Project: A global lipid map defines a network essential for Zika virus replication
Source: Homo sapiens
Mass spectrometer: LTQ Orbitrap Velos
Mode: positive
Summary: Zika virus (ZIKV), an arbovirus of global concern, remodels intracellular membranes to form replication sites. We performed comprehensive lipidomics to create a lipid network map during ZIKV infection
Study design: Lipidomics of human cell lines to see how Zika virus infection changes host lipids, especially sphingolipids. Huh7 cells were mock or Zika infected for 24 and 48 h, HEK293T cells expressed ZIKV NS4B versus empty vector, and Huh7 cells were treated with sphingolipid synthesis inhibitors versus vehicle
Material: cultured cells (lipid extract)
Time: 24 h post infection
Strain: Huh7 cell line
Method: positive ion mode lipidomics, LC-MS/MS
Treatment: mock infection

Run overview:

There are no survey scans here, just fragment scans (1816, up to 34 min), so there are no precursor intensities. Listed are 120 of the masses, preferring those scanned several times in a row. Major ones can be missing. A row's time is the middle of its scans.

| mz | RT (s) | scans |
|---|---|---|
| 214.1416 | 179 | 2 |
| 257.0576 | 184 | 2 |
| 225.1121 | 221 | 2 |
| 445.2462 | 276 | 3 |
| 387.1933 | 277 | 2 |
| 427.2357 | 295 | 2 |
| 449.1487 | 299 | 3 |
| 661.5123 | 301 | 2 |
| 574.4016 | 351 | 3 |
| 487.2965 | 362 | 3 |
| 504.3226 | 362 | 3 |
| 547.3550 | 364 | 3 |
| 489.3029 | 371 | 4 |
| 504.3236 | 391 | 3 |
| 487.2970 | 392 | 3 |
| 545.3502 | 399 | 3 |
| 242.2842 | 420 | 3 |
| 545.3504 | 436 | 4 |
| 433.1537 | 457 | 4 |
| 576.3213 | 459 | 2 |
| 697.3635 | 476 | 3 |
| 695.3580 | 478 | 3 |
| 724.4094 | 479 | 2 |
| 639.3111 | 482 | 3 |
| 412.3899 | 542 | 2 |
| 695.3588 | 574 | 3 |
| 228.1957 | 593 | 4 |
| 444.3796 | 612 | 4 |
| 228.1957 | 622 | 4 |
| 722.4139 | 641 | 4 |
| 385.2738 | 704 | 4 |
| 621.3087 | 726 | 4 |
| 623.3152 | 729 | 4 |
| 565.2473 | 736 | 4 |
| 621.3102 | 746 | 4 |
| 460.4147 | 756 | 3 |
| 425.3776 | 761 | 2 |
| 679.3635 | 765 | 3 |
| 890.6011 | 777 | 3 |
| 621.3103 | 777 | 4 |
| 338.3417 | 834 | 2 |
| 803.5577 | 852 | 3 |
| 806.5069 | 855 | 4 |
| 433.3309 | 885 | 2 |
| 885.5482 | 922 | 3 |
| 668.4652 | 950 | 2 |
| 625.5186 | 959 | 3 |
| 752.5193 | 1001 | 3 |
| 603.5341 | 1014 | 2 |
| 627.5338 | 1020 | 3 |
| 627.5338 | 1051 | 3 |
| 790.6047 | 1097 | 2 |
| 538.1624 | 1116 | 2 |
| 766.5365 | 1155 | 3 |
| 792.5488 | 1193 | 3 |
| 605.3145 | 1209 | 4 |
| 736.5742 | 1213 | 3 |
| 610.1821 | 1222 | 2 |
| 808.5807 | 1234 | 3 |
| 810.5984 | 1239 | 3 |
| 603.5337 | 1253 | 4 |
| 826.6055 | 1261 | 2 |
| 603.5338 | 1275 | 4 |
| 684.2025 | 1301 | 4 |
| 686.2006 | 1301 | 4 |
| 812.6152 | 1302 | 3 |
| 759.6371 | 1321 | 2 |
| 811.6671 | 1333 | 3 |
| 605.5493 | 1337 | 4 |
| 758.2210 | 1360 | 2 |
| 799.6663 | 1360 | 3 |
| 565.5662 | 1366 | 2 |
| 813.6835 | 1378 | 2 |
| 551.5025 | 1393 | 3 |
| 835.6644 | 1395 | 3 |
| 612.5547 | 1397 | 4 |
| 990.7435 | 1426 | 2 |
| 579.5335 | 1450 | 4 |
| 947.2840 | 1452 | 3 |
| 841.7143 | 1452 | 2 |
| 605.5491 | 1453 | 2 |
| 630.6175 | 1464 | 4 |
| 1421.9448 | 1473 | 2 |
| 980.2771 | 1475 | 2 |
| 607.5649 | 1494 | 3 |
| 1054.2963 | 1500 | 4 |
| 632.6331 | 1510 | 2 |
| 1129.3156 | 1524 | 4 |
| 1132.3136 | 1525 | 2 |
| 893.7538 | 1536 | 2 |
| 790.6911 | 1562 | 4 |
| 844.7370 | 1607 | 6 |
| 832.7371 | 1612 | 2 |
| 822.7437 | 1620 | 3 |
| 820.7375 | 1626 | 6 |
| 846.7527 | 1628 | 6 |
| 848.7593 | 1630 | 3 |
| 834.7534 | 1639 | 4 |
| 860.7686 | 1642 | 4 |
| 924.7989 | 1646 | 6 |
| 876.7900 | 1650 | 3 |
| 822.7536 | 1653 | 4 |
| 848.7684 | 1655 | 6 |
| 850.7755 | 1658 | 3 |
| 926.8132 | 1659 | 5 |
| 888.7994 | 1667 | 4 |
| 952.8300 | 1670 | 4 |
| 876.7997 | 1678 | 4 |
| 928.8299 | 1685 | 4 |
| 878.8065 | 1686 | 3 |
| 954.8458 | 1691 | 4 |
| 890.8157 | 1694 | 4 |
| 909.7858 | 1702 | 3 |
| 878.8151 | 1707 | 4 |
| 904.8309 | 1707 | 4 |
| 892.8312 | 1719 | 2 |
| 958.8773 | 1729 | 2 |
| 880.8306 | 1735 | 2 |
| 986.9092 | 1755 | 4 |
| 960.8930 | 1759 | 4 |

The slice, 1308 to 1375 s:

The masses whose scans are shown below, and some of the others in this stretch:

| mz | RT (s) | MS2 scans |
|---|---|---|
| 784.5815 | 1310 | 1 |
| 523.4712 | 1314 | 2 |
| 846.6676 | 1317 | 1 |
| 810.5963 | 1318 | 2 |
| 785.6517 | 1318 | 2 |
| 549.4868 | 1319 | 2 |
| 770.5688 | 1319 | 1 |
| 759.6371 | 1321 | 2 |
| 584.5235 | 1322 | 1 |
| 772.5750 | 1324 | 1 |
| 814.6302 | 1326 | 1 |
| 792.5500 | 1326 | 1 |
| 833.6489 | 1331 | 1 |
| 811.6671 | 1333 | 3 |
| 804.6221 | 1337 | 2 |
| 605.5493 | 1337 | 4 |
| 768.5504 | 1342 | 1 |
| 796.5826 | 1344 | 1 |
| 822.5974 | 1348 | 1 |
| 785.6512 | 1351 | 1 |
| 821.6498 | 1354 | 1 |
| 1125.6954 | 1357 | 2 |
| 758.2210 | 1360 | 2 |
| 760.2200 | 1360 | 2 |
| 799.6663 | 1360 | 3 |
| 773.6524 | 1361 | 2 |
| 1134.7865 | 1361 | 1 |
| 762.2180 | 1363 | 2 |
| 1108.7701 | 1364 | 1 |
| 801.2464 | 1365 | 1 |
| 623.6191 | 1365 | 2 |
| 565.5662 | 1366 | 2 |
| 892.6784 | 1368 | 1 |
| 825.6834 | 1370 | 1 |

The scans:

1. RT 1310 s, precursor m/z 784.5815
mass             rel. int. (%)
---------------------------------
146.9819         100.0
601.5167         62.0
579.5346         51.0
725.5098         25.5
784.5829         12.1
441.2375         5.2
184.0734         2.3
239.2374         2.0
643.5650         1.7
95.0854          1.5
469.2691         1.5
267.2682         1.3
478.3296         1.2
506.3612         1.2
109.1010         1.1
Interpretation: Ion formula probably C42H84NNaO8P+. Class: Glycerophospholipids.
Fragment ions: 784.5829: precursor; 725.5098: C39H75NaO8P+ loss of C3H9N; 441.2375: C21H39NaO6P+; 146.9819: C2H5NaO4P+

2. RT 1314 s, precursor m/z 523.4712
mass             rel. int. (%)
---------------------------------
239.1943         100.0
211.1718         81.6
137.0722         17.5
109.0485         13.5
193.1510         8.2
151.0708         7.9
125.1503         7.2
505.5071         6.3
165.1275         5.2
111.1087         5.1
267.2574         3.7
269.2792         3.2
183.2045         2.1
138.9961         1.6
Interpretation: Composition C33H63O4+; not identified further. A better scan would help confirm this.

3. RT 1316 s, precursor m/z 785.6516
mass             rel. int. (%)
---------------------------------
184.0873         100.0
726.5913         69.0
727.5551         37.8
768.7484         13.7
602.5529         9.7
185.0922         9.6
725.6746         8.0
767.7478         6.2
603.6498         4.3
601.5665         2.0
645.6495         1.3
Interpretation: Ion formula probably C45H90N2O6P+.
Fragment ions: 184.0873: C13H12O+•

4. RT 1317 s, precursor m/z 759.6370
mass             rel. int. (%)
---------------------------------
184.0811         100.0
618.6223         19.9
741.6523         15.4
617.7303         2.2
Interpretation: Ion formula probably C43H88N2O6P+.

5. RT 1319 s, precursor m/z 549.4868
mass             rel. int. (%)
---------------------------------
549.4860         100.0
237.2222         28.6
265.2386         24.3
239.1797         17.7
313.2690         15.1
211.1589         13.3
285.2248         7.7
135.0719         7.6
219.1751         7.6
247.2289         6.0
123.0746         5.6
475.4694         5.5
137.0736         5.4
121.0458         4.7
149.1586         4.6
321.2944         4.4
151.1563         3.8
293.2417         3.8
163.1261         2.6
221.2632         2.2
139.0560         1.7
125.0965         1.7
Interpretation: Ion formula probably C35H65O4+.

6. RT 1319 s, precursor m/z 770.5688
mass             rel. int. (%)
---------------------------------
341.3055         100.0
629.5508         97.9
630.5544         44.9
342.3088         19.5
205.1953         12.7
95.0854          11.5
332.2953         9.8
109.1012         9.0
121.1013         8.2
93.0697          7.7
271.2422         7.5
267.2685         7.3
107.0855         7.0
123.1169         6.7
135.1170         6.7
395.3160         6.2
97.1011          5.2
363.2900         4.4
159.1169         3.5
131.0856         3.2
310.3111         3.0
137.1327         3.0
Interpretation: Fragments are those of a phosphatidylethanolamine. Mass fits PE 38:3, C43H80NO8P, as [M+H]+. Only the total of carbons and double bonds is known.
Fragment ions: 629.5508: C41H73O4+; 395.3160: C24H43O4+; 363.2900: C23H39O3+; 341.3055: C21H41O3+; 332.2953: C22H38NO+; 271.2422: C20H31+; 267.2685: C18H35O+; 205.1953: C15H25+; 135.1170: C10H15+; 123.1169: C9H15+; 121.1013: C9H13+; 109.1012: C8H13+; 107.0855: C8H11+; 97.1011: C7H13+; 95.0854: C7H11+; 93.0697: C7H9+

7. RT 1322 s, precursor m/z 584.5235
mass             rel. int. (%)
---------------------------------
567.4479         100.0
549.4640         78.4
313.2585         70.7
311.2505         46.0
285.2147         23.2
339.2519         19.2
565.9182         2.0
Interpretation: Ion formula probably C35H70NO5+. Much of the strong signal is not assigned to this ion.

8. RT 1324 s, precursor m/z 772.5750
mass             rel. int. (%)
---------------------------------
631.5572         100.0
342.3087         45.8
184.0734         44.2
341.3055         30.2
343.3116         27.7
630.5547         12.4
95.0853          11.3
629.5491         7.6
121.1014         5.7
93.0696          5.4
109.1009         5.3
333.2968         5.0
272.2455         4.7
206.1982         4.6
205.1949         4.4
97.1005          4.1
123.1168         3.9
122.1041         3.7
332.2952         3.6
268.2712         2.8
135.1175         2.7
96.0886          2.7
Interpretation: Ion formula probably C43H81NO8P+. Class: Glycerophospholipids. The selected precursor is its M+2 isotope peak.

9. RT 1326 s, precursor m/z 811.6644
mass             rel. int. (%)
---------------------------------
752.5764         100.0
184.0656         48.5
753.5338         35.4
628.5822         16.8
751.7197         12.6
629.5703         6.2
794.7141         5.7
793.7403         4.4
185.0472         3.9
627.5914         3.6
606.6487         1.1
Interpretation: Ion formula probably C47H92N2O6P+. A better scan would help confirm this.

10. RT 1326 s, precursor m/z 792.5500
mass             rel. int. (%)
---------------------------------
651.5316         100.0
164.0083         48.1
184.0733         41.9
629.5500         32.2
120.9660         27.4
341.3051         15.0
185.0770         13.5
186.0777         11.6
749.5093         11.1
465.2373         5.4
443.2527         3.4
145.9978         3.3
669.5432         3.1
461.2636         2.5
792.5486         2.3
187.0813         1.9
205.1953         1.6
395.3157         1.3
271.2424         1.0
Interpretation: Ion formula probably C43H80NNaO8P+. Class: Glycerophospholipids.
Fragment ions: 792.5486: precursor; 749.5093: C41H75NaO8P+ loss of C2H5N; 651.5316: C41H72NaO4+; 465.2373: C23H39NaO6P+; 341.3051: C21H41O3+; 164.0083: C2H8NNaO4P+

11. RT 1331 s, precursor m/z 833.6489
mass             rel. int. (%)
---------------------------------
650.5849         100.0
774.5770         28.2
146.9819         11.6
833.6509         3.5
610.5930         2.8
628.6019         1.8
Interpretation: Ion C47H91N2NaO6P+, likely [M+Na]+ of C47H91N2O6P; structure open. Class: Sphingolipids.
Fragment ions: 833.6509: precursor; 774.5770: C44H82NNaO6P+ loss of C3H9N; 146.9819: C2H5NaO4P+

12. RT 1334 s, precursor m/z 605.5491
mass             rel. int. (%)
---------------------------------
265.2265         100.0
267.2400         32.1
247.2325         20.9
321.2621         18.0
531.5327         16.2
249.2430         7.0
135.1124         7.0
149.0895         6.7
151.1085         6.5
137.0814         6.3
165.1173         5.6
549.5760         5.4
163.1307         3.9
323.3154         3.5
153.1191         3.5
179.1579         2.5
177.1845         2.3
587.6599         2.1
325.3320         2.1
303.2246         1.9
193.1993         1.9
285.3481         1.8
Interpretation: Ion formula probably C39H73O4+.

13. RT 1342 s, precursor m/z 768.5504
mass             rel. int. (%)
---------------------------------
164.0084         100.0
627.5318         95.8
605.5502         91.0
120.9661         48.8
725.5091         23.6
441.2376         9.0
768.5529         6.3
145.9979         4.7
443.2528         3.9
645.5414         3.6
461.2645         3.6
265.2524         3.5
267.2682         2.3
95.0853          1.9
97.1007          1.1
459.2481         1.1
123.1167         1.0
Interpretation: Lipid PE 36:1 (C41H80NO8P, [M+Na]+); chains and positions are not fixed.
Fragment ions: 768.5529: precursor; 725.5091: C39H75NaO8P+ loss of C2H5N; 627.5318: C39H72NaO4+; 441.2376: C21H39NaO6P+; 164.0084: C2H8NNaO4P+; 145.9979: C2H6NNaO3P+

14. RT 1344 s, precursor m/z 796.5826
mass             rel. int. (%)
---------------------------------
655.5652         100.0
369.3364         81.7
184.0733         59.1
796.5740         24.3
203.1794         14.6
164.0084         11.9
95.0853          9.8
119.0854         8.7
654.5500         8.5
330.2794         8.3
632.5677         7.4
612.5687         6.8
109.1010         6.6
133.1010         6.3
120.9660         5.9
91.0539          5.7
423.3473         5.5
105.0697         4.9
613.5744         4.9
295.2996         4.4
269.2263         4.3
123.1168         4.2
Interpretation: Composition C45H83NO8P+; not identified further. Class: Glycerophospholipids.
Fragment ions: 655.5652: C43H75O4+; 613.5744: C38H77O5+; 423.3473: C26H47O4+; 369.3364: C23H45O3+; 330.2794: C22H36NO+; 295.2996: C20H39O+; 269.2263: C20H29+; 203.1794: C15H23+; 184.0733: C5H15NO4P+; 133.1010: C10H13+; 123.1168: C9H15+; 119.0854: C9H11+; 109.1010: C8H13+; 105.0697: C8H9+; 95.0853: C7H11+; 91.0539: C7H7+

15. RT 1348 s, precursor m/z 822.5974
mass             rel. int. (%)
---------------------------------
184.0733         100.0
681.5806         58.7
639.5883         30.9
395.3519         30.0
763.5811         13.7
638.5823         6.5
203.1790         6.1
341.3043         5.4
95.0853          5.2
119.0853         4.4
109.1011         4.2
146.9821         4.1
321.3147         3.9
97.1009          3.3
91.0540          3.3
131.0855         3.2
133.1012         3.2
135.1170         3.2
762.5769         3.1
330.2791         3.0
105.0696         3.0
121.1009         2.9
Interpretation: Ion formula probably C47H85NO8P+. Class: Glycerophospholipids.
Fragment ions: 681.5806: C45H77O4+; 395.3519: C25H47O3+; 341.3043: C21H41O3+; 203.1790: C15H23+; 184.0733: C5H15NO4P+; 119.0853: C9H11+; 109.1011: C8H13+; 95.0853: C7H11+

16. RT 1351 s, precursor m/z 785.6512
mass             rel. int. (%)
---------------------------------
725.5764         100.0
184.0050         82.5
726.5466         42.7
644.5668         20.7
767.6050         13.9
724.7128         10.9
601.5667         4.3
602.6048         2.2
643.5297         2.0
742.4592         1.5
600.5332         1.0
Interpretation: Ion formula probably C45H90N2O6P+. A better scan would help confirm this.

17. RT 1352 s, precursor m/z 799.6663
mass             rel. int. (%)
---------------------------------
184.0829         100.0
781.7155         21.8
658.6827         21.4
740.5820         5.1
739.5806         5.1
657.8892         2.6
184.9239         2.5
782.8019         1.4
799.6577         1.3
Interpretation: Composition C46H92N2O6P+; not identified further. A better scan would help confirm this.

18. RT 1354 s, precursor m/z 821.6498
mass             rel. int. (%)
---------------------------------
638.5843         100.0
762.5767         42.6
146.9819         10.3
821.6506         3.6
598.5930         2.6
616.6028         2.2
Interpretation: Ion C46H91N2NaO6P+, likely [M+Na]+ of C46H91N2O6P; structure open.
Fragment ions: 821.6506: precursor; 762.5767: C43H82NNaO6P+ loss of C3H9N; 146.9819: C2H5NaO4P+

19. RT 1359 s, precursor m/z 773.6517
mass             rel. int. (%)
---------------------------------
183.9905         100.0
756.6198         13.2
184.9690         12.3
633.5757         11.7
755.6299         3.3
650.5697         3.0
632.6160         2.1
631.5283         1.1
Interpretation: Composition C44H90N2O6P+; not identified further. A better scan would help confirm this.

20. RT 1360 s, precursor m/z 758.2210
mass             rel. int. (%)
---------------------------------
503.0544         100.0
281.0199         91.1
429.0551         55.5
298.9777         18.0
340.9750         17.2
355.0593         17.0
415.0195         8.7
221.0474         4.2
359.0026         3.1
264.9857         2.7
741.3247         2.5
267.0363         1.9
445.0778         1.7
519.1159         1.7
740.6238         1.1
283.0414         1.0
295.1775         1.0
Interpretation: Likely siloxane background ion. A better scan would help confirm this.

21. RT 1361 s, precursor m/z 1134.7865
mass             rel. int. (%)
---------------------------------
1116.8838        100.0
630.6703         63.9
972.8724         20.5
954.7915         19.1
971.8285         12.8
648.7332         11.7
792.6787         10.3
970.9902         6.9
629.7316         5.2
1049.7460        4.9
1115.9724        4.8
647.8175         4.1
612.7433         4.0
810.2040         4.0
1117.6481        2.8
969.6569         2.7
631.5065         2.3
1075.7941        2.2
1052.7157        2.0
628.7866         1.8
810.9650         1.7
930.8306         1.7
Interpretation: Ion formula probably C60H112NO18+. A better scan would help confirm this.

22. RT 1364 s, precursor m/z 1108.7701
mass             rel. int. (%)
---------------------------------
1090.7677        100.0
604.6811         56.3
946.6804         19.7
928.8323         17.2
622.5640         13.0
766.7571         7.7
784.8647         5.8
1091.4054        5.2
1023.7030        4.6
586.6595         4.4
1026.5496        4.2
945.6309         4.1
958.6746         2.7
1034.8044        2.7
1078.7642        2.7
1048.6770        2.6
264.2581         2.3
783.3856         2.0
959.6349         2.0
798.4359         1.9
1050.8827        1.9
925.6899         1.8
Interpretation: Ion formula probably C58H110NO18+.

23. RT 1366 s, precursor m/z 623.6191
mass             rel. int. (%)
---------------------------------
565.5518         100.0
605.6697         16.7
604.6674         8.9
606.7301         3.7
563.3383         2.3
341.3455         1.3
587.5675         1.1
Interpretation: Likely inorganic or metal-containing ion. A better scan would help confirm this.

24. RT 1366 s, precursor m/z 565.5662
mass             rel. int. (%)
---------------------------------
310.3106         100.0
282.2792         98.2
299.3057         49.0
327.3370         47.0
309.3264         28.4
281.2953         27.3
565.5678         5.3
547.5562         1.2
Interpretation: Composition C36H73N2O2+; not identified further. Class: Fatty Acyls.
Fragment ions: 565.5678: precursor; 327.3370: C20H43N2O+; 310.3106: C20H40NO+; 309.3264: C20H41N2+; 299.3057: C18H39N2O+; 282.2792: C18H36NO+; 281.2953: C18H37N2+

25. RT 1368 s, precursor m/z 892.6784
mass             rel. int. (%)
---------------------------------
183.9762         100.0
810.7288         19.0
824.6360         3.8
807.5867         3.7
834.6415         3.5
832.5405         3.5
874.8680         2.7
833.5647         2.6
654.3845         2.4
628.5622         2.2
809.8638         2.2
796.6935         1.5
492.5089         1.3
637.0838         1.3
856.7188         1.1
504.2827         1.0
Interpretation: Composition C52H95NO8P+; not identified further. A better scan would help confirm this.

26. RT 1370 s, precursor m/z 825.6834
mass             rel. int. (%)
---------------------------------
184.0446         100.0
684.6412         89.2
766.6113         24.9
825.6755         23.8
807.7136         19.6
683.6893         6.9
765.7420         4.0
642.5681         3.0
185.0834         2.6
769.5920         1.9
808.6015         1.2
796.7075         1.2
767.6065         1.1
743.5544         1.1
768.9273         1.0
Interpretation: Ion formula probably C48H94N2O6P+. A better scan would help confirm this.

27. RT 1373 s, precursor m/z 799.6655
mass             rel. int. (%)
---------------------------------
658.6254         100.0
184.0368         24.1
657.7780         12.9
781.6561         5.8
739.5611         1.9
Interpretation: Tentatively the lipid SM 41:2;O2 (C46H91N2O6P, [M+H]+). A better scan would help confirm this.
Fragment ions: 781.6561: C46H90N2O5P+ loss of H2O; 658.6254: C40H85NO3P+; 184.0368: C4H11NO5P+

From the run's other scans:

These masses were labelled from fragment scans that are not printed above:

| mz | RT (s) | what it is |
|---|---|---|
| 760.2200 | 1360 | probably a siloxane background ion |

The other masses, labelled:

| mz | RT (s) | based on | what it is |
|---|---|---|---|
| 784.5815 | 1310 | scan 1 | tentatively C42H84NNaO8P+ |
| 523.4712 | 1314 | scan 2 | probably C33H63O4+ |
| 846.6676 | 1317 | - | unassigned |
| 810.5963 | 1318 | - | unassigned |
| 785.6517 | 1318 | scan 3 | tentatively C45H90N2O6P+ |
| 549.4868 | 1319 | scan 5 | tentatively C35H65O4+ |
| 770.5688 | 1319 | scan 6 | PE 38:3, C43H80NO8P [M+H]+ |
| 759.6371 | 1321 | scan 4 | tentatively C43H88N2O6P+ |
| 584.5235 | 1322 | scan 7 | tentatively C35H70NO5+ (the spectrum may be mixed) |
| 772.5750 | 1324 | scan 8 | perhaps an isotope peak of C43H81NO8P+ |
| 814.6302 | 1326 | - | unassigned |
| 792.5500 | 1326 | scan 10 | tentatively C43H80NNaO8P+ |
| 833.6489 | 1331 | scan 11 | probably C47H91N2O6P [M+Na]+ |
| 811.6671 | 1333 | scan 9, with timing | probably [M+H]+ of the molecule that gives 833.6489 (C47H91N2O6P) |
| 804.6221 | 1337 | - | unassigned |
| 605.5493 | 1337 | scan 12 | tentatively C39H73O4+ |
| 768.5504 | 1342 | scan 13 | PE 36:1, C41H80NO8P [M+Na]+ |
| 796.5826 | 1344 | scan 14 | C45H83NO8P+ |
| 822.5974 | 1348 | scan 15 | tentatively C47H85NO8P+ |
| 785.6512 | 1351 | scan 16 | tentatively C45H90N2O6P+ |
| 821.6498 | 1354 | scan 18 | probably C46H91N2O6P [M+Na]+ |
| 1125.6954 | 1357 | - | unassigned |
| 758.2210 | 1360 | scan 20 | probably a siloxane background ion |
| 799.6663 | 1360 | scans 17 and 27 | tentatively SM 41:2;O2, C46H91N2O6P [M+H]+ |
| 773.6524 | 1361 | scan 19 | probably C44H90N2O6P+ |
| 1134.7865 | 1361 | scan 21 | tentatively C60H112NO18+ |
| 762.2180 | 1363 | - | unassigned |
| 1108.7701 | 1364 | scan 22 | tentatively C58H110NO18+ |
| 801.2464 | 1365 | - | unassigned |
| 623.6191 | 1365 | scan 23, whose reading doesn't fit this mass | unassigned |
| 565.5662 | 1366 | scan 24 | C36H73N2O2+ |
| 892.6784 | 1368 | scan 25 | probably C52H95NO8P+ |
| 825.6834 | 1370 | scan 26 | tentatively C48H94N2O6P+ |

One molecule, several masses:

- At 1331 s, 2 masses probably come from one molecule, C47H91N2O6P: 833.6489 [M+Na]+ and 811.6671 [M+H]+.